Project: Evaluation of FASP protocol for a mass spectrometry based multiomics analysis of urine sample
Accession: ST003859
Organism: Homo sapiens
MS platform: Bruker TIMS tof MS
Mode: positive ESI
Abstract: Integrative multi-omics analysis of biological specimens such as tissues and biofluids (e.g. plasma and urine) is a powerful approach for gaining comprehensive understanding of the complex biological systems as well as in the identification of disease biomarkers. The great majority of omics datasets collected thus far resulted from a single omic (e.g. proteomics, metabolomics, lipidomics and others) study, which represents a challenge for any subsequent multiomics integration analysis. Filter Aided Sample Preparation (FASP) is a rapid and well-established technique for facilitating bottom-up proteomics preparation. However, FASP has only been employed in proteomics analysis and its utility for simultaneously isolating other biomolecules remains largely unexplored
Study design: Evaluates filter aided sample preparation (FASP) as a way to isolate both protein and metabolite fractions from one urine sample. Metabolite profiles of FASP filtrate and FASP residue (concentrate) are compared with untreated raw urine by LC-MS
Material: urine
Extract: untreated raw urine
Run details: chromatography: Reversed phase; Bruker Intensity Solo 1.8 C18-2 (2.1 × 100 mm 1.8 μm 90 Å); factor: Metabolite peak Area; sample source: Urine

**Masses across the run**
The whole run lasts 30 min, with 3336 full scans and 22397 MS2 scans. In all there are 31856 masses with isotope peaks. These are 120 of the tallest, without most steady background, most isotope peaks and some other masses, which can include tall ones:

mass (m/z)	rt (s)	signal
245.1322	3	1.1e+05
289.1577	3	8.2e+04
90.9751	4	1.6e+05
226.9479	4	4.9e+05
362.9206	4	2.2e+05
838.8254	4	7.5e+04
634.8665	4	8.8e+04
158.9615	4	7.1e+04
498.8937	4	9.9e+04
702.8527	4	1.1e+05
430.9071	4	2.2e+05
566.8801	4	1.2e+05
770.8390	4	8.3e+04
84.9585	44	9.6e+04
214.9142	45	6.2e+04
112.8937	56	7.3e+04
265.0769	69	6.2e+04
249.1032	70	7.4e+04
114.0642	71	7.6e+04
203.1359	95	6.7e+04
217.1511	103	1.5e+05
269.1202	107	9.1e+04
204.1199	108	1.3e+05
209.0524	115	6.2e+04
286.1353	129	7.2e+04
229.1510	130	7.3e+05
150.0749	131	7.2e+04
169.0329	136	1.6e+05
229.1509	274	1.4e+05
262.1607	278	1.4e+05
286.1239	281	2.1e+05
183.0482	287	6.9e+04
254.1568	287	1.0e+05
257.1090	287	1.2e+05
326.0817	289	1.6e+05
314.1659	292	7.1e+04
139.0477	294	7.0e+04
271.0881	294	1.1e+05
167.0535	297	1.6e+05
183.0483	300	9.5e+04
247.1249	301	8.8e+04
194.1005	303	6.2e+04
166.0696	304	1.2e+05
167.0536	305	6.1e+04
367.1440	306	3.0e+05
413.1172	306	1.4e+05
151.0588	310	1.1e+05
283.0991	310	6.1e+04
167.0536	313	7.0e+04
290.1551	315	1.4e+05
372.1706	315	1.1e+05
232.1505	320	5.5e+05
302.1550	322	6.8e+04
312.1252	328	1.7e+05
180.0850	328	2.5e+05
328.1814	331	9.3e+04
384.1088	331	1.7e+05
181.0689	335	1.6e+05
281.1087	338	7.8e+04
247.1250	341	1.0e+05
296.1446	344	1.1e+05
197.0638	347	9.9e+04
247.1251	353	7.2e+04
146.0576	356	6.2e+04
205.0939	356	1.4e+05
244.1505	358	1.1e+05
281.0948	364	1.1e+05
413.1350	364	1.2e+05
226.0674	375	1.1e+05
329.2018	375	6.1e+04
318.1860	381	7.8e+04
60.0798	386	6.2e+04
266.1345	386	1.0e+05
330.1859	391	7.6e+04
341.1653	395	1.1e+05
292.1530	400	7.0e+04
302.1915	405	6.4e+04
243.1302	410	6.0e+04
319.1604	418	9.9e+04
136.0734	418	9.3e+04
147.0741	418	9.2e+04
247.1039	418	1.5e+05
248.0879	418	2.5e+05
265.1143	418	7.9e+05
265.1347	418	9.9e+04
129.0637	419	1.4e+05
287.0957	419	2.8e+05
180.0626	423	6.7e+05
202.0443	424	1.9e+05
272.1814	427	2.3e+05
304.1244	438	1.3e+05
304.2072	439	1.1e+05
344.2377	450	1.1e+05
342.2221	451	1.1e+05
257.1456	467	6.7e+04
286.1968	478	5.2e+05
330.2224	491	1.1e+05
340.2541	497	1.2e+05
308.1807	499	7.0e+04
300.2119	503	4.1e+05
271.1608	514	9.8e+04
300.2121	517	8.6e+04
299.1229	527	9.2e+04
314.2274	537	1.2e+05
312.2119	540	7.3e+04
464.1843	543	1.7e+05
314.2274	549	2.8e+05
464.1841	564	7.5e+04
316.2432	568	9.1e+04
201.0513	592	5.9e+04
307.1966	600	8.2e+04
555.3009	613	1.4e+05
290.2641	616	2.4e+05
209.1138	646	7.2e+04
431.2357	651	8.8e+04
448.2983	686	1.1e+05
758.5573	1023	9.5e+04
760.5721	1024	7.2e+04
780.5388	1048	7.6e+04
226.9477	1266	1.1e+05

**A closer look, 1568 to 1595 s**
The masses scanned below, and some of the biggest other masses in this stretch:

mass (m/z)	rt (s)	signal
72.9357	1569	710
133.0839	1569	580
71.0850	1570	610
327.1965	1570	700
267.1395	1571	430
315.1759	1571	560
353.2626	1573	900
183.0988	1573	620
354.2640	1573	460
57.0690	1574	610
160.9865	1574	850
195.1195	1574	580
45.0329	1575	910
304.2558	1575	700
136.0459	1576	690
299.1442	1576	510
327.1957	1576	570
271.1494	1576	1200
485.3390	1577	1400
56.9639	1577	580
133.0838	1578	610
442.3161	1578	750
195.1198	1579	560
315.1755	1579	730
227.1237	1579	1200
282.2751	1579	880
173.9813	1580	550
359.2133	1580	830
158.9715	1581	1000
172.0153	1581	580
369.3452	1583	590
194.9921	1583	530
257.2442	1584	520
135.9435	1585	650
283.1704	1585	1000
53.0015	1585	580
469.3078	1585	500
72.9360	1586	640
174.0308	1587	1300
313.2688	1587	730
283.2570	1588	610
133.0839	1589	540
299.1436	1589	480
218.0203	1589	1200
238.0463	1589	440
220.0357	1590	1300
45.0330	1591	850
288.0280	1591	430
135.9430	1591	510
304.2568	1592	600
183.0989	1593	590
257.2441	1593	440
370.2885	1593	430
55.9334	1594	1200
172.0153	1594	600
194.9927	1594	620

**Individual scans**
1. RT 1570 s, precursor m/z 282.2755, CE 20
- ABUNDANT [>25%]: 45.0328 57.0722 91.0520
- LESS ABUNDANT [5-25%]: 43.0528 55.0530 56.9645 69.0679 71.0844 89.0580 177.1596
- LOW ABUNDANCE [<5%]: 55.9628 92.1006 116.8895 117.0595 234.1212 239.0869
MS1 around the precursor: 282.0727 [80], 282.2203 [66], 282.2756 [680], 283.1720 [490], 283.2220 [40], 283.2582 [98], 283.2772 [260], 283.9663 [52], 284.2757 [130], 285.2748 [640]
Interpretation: The ion is C18H36NO+. This scan alone may not settle the call.
Possible structures for C18H37NO2 [M+H-H2O]+ (probability): Palmitoylethanolamide, CCCCCCCCCCCCCCCC(=O)NCCO (10%); something else (90%)
Annotated peaks: 43.0528 C3H7+; 45.0328 C2H5O+; 55.0530 C4H7+; 69.0679 C5H9+; 71.0844 C5H11+; 91.0520 C7H7+

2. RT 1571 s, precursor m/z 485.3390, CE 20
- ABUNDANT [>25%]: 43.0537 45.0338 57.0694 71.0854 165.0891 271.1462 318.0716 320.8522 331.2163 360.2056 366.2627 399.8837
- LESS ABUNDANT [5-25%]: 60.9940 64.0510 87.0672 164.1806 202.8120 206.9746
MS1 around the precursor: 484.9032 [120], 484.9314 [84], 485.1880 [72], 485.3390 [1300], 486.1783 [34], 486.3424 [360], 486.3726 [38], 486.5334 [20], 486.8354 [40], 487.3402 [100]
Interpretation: Low-mass fragments fit 71.0854 C5H11+, 57.0694 C4H9+, 45.0338 C2H5O+, 43.0537 C3H7+. Formula candidates: C26H49N2O4S+, score 0.11.

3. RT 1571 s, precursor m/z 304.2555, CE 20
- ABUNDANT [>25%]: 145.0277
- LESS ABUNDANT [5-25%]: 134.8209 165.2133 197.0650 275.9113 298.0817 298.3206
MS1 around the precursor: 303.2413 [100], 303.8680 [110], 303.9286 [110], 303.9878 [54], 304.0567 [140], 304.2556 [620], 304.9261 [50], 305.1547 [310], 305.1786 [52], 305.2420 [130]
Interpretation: Ion formula probably C18H35NNaO+. Another ion of the same compound would help confirm this. Some main peaks are unassigned, so the spectrum may be mixed.

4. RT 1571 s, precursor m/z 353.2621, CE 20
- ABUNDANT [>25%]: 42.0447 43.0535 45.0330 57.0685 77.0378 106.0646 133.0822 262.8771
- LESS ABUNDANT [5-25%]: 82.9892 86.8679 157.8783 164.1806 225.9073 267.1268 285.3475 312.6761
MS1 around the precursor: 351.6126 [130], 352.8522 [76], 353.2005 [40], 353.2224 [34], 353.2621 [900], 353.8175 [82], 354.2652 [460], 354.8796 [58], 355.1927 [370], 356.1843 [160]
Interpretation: Low-mass fragments fit 57.0685 C4H9+, 45.0330 C2H5O+, 43.0535 C3H7+.

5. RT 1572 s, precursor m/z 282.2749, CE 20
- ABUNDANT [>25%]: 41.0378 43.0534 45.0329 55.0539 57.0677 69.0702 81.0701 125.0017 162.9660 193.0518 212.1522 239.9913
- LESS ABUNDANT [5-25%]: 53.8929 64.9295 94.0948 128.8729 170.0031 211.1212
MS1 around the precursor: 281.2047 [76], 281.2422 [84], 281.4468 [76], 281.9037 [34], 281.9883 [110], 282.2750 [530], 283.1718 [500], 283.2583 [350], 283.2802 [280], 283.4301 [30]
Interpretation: Low-mass fragments fit 81.0701 C6H9+, 69.0702 C5H9+, 55.0539 C4H7+, 45.0329 C2H5O+, 43.0534 C3H7+, 41.0378 C3H5+.

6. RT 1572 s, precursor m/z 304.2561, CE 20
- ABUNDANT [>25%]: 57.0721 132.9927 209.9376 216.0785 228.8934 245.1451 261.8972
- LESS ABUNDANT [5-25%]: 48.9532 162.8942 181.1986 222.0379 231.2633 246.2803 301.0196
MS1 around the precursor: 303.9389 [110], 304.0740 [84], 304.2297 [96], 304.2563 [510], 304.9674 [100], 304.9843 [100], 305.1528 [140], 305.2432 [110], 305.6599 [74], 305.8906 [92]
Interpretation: The ion is C18H35NNaO+. Another ion of the same compound would help confirm this. Some main peaks are unassigned, so the spectrum may be mixed. The spectrum may be mixed.

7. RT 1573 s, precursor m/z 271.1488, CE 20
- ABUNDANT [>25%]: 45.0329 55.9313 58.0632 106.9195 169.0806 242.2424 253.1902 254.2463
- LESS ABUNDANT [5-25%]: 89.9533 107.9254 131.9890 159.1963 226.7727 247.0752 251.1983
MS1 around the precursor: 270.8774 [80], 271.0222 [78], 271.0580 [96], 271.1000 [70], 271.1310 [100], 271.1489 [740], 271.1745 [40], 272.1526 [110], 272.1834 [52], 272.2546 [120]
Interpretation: Low-mass fragments fit 58.0632 C3H8N+, 45.0329 C2H5O+.

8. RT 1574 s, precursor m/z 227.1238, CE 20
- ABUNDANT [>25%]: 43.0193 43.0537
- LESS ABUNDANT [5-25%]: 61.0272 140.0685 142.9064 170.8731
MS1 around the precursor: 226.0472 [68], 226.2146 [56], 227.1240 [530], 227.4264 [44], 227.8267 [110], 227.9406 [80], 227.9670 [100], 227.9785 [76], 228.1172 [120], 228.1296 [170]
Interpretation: Low-mass fragments fit 61.0272 C2H5O2+, 43.0537 C3H7+, 43.0193 C2H3O+. Formula candidates: C12H19O4+, score 0.15.

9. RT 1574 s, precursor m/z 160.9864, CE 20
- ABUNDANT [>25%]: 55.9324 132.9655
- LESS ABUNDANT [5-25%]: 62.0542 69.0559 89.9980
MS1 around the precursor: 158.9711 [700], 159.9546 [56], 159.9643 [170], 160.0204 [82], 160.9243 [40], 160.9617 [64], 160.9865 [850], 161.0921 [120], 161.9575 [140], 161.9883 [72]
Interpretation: Likely inorganic or metal-containing ion.

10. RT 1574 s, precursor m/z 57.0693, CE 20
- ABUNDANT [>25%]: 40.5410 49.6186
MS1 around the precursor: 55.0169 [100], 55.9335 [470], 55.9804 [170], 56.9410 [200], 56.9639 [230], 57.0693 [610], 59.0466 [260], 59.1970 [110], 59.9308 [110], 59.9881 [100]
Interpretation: Ion formula probably C4H9+. May be an in-source fragment. Some main peaks are unassigned, so the spectrum may be mixed.

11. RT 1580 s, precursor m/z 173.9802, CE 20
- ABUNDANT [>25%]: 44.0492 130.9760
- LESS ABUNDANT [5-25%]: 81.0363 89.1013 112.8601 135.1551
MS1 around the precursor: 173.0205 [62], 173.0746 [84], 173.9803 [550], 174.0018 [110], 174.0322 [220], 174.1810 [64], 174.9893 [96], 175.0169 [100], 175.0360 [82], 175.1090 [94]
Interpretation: Neutral losses: HNCO to 130.9760.

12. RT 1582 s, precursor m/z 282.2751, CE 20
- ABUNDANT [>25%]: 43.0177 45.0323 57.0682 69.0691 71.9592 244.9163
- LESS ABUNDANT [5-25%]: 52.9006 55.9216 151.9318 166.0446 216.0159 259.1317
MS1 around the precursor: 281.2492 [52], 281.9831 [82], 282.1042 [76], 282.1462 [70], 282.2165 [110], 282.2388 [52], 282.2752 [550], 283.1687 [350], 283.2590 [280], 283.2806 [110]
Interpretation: The ion is C18H36NO+. This scan alone may not settle the call.
Possible structures for C18H37NO2 [M+H-H2O]+ (probability): Palmitoylethanolamide, CCCCCCCCCCCCCCCC(=O)NCCO (10%); something else (90%)
Annotated peaks: 43.0177 C2H3O+; 45.0323 C2H5O+; 57.0682 C4H9+; 69.0691 C5H9+

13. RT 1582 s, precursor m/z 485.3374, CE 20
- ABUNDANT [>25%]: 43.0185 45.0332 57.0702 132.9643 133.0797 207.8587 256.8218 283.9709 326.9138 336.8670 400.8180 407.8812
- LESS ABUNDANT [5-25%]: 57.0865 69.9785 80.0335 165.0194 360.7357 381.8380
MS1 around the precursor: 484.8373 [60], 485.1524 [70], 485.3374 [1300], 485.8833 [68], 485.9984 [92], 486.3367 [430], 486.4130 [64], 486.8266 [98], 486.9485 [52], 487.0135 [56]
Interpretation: Low-mass fragments fit 57.0702 C4H9+, 45.0332 C2H5O+, 43.0185 C2H3O+.

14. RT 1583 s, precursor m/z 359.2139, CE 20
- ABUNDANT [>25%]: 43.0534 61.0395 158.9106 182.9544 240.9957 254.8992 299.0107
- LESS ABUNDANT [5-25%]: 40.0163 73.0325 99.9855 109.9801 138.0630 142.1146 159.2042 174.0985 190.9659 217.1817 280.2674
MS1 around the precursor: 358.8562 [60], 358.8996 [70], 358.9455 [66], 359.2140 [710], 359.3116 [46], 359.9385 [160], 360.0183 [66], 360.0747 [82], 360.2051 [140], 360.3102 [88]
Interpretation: Low-mass fragments fit 43.0534 C3H7+, 40.0163 C2H2N+.

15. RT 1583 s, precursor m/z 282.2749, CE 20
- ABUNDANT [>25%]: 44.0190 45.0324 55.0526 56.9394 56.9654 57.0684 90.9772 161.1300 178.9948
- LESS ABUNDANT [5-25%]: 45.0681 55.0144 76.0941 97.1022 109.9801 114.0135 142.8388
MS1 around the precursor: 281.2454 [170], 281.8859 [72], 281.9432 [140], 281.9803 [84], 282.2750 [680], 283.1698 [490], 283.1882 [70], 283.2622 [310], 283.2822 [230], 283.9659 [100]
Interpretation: The ion is C18H36NO+. This scan alone may not settle the call. Some main peaks are unassigned, so the spectrum may be mixed.

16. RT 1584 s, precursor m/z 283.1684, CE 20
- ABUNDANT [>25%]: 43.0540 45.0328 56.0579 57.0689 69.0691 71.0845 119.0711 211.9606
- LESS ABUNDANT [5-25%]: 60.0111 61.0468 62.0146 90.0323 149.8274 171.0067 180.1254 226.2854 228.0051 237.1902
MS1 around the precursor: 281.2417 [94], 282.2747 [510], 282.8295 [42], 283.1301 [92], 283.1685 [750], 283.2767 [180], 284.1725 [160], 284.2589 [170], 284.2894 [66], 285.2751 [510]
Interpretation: Low-mass fragments fit 71.0845 C5H11+, 69.0691 C5H9+, 57.0689 C4H9+, 45.0328 C2H5O+, 43.0540 C3H7+. Formula candidates: C12H28O5P+, score 0.12.

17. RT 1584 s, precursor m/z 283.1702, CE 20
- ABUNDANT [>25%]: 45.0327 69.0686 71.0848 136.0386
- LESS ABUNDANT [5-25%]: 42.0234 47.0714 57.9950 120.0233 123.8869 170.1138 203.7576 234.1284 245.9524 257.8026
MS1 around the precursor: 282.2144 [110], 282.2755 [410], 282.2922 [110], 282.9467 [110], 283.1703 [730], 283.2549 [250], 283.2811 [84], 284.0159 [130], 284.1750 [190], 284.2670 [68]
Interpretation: Ion C12H27O7+, likely [M+H]+ of C12H26O7; structure open. This scan alone may not settle the call.
Possible structures for C12H26O7 [M+H]+ (probability): Hexaethylene glycol, OCCOCCOCCOCCOCCOCCO (18%); OCCOCC(CCO)(COCCO)COCCO (8%); something else (74%)
Annotated peaks: 45.0327 C2H5O+; 69.0686 C5H9+; 71.0848 C5H11+

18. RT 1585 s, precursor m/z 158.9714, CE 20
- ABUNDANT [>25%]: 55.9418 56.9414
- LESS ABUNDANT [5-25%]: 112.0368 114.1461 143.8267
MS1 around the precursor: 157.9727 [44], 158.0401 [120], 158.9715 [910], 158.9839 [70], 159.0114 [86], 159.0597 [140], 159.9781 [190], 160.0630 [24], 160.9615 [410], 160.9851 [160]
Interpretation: Likely inorganic or metal-containing ion.

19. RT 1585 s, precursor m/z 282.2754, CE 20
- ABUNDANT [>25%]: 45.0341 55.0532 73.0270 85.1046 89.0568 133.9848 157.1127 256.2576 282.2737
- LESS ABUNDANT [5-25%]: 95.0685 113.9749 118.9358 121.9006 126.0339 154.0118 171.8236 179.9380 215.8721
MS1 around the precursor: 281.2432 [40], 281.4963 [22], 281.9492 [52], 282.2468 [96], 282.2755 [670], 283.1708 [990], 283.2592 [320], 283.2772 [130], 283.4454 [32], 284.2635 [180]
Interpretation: Low-mass fragments fit 73.0270 C3H5O2+, 55.0532 C4H7+, 45.0341 C2H5O+.

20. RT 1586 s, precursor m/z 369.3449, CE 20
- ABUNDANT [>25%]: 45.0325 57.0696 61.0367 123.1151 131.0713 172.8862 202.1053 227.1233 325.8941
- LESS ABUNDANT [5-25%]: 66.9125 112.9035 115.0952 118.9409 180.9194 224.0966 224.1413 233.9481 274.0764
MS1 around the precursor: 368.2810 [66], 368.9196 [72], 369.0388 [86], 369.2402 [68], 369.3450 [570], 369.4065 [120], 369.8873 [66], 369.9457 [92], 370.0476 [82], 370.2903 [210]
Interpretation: Low-mass fragments fit 57.0696 C4H9+, 45.0325 C2H5O+. The spectrum may be mixed.

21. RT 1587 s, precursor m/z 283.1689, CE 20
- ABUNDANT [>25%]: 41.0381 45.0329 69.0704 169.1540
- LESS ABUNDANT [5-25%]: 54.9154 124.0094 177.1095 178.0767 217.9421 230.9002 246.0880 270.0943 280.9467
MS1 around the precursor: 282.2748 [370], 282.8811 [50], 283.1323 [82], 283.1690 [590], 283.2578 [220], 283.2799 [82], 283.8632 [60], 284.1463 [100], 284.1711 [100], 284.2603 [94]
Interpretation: Low-mass fragments fit 69.0704 C5H9+, 45.0329 C2H5O+, 41.0381 C3H5+.

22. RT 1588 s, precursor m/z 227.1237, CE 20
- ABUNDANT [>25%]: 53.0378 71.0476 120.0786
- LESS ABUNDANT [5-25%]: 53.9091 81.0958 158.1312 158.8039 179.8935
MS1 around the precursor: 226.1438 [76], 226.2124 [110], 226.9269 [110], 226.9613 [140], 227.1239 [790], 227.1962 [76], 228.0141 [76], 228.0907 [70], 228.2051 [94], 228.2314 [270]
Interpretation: Formula candidates: C12H19O4+, score 0.18.

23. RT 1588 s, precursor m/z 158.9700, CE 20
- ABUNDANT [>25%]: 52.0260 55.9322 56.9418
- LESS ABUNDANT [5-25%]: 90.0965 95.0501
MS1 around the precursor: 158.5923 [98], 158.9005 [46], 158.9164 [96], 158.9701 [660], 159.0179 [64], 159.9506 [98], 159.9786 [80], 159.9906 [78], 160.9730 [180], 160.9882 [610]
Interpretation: Likely inorganic or metal-containing ion. This scan alone may not settle the call.

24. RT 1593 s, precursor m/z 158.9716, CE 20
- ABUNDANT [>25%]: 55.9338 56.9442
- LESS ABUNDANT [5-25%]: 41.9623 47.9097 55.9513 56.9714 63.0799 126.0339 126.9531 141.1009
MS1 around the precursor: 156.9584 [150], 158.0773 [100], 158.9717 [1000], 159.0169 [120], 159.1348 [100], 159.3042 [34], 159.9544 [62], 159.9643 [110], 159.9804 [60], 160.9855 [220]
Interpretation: Likely inorganic or metal-containing ion.

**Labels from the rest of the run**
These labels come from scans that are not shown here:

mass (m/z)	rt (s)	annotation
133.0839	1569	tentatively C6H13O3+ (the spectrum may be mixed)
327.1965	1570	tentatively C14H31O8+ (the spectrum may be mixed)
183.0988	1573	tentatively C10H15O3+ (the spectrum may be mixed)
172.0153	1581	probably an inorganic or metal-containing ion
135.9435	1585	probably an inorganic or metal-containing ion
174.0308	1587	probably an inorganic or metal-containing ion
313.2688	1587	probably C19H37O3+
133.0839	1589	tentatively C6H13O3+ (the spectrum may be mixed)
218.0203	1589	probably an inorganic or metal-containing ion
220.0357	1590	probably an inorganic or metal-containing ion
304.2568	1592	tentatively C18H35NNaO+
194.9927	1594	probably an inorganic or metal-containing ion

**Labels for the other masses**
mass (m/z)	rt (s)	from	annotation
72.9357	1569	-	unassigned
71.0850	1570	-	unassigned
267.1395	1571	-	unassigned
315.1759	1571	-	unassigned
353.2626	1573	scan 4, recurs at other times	unassigned (perhaps background, or a peak's tail)
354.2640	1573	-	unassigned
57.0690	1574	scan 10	tentatively C4H9+ (the spectrum may be mixed)
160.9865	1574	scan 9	probably an inorganic or metal-containing ion
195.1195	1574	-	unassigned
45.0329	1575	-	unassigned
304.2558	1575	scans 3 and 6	tentatively C18H35NNaO+ (the spectrum may be mixed)
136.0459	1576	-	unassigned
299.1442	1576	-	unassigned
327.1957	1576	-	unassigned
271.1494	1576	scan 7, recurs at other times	unassigned (perhaps background, or a peak's tail)
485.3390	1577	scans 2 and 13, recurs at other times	unassigned (perhaps background, or a peak's tail)
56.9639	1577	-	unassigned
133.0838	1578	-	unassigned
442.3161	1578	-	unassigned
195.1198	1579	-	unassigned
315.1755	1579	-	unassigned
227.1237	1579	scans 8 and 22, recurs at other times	unassigned (perhaps background, or a peak's tail)
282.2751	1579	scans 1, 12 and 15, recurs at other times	probably C18H36NO+ (perhaps background, or a peak's tail)
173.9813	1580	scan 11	unassigned
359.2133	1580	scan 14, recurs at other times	unassigned (perhaps background, or a peak's tail)
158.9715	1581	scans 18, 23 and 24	probably an inorganic or metal-containing ion
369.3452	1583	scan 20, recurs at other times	unassigned (perhaps background, or a peak's tail)
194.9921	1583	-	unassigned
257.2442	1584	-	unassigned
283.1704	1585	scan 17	probably C12H26O7 [M+H]+
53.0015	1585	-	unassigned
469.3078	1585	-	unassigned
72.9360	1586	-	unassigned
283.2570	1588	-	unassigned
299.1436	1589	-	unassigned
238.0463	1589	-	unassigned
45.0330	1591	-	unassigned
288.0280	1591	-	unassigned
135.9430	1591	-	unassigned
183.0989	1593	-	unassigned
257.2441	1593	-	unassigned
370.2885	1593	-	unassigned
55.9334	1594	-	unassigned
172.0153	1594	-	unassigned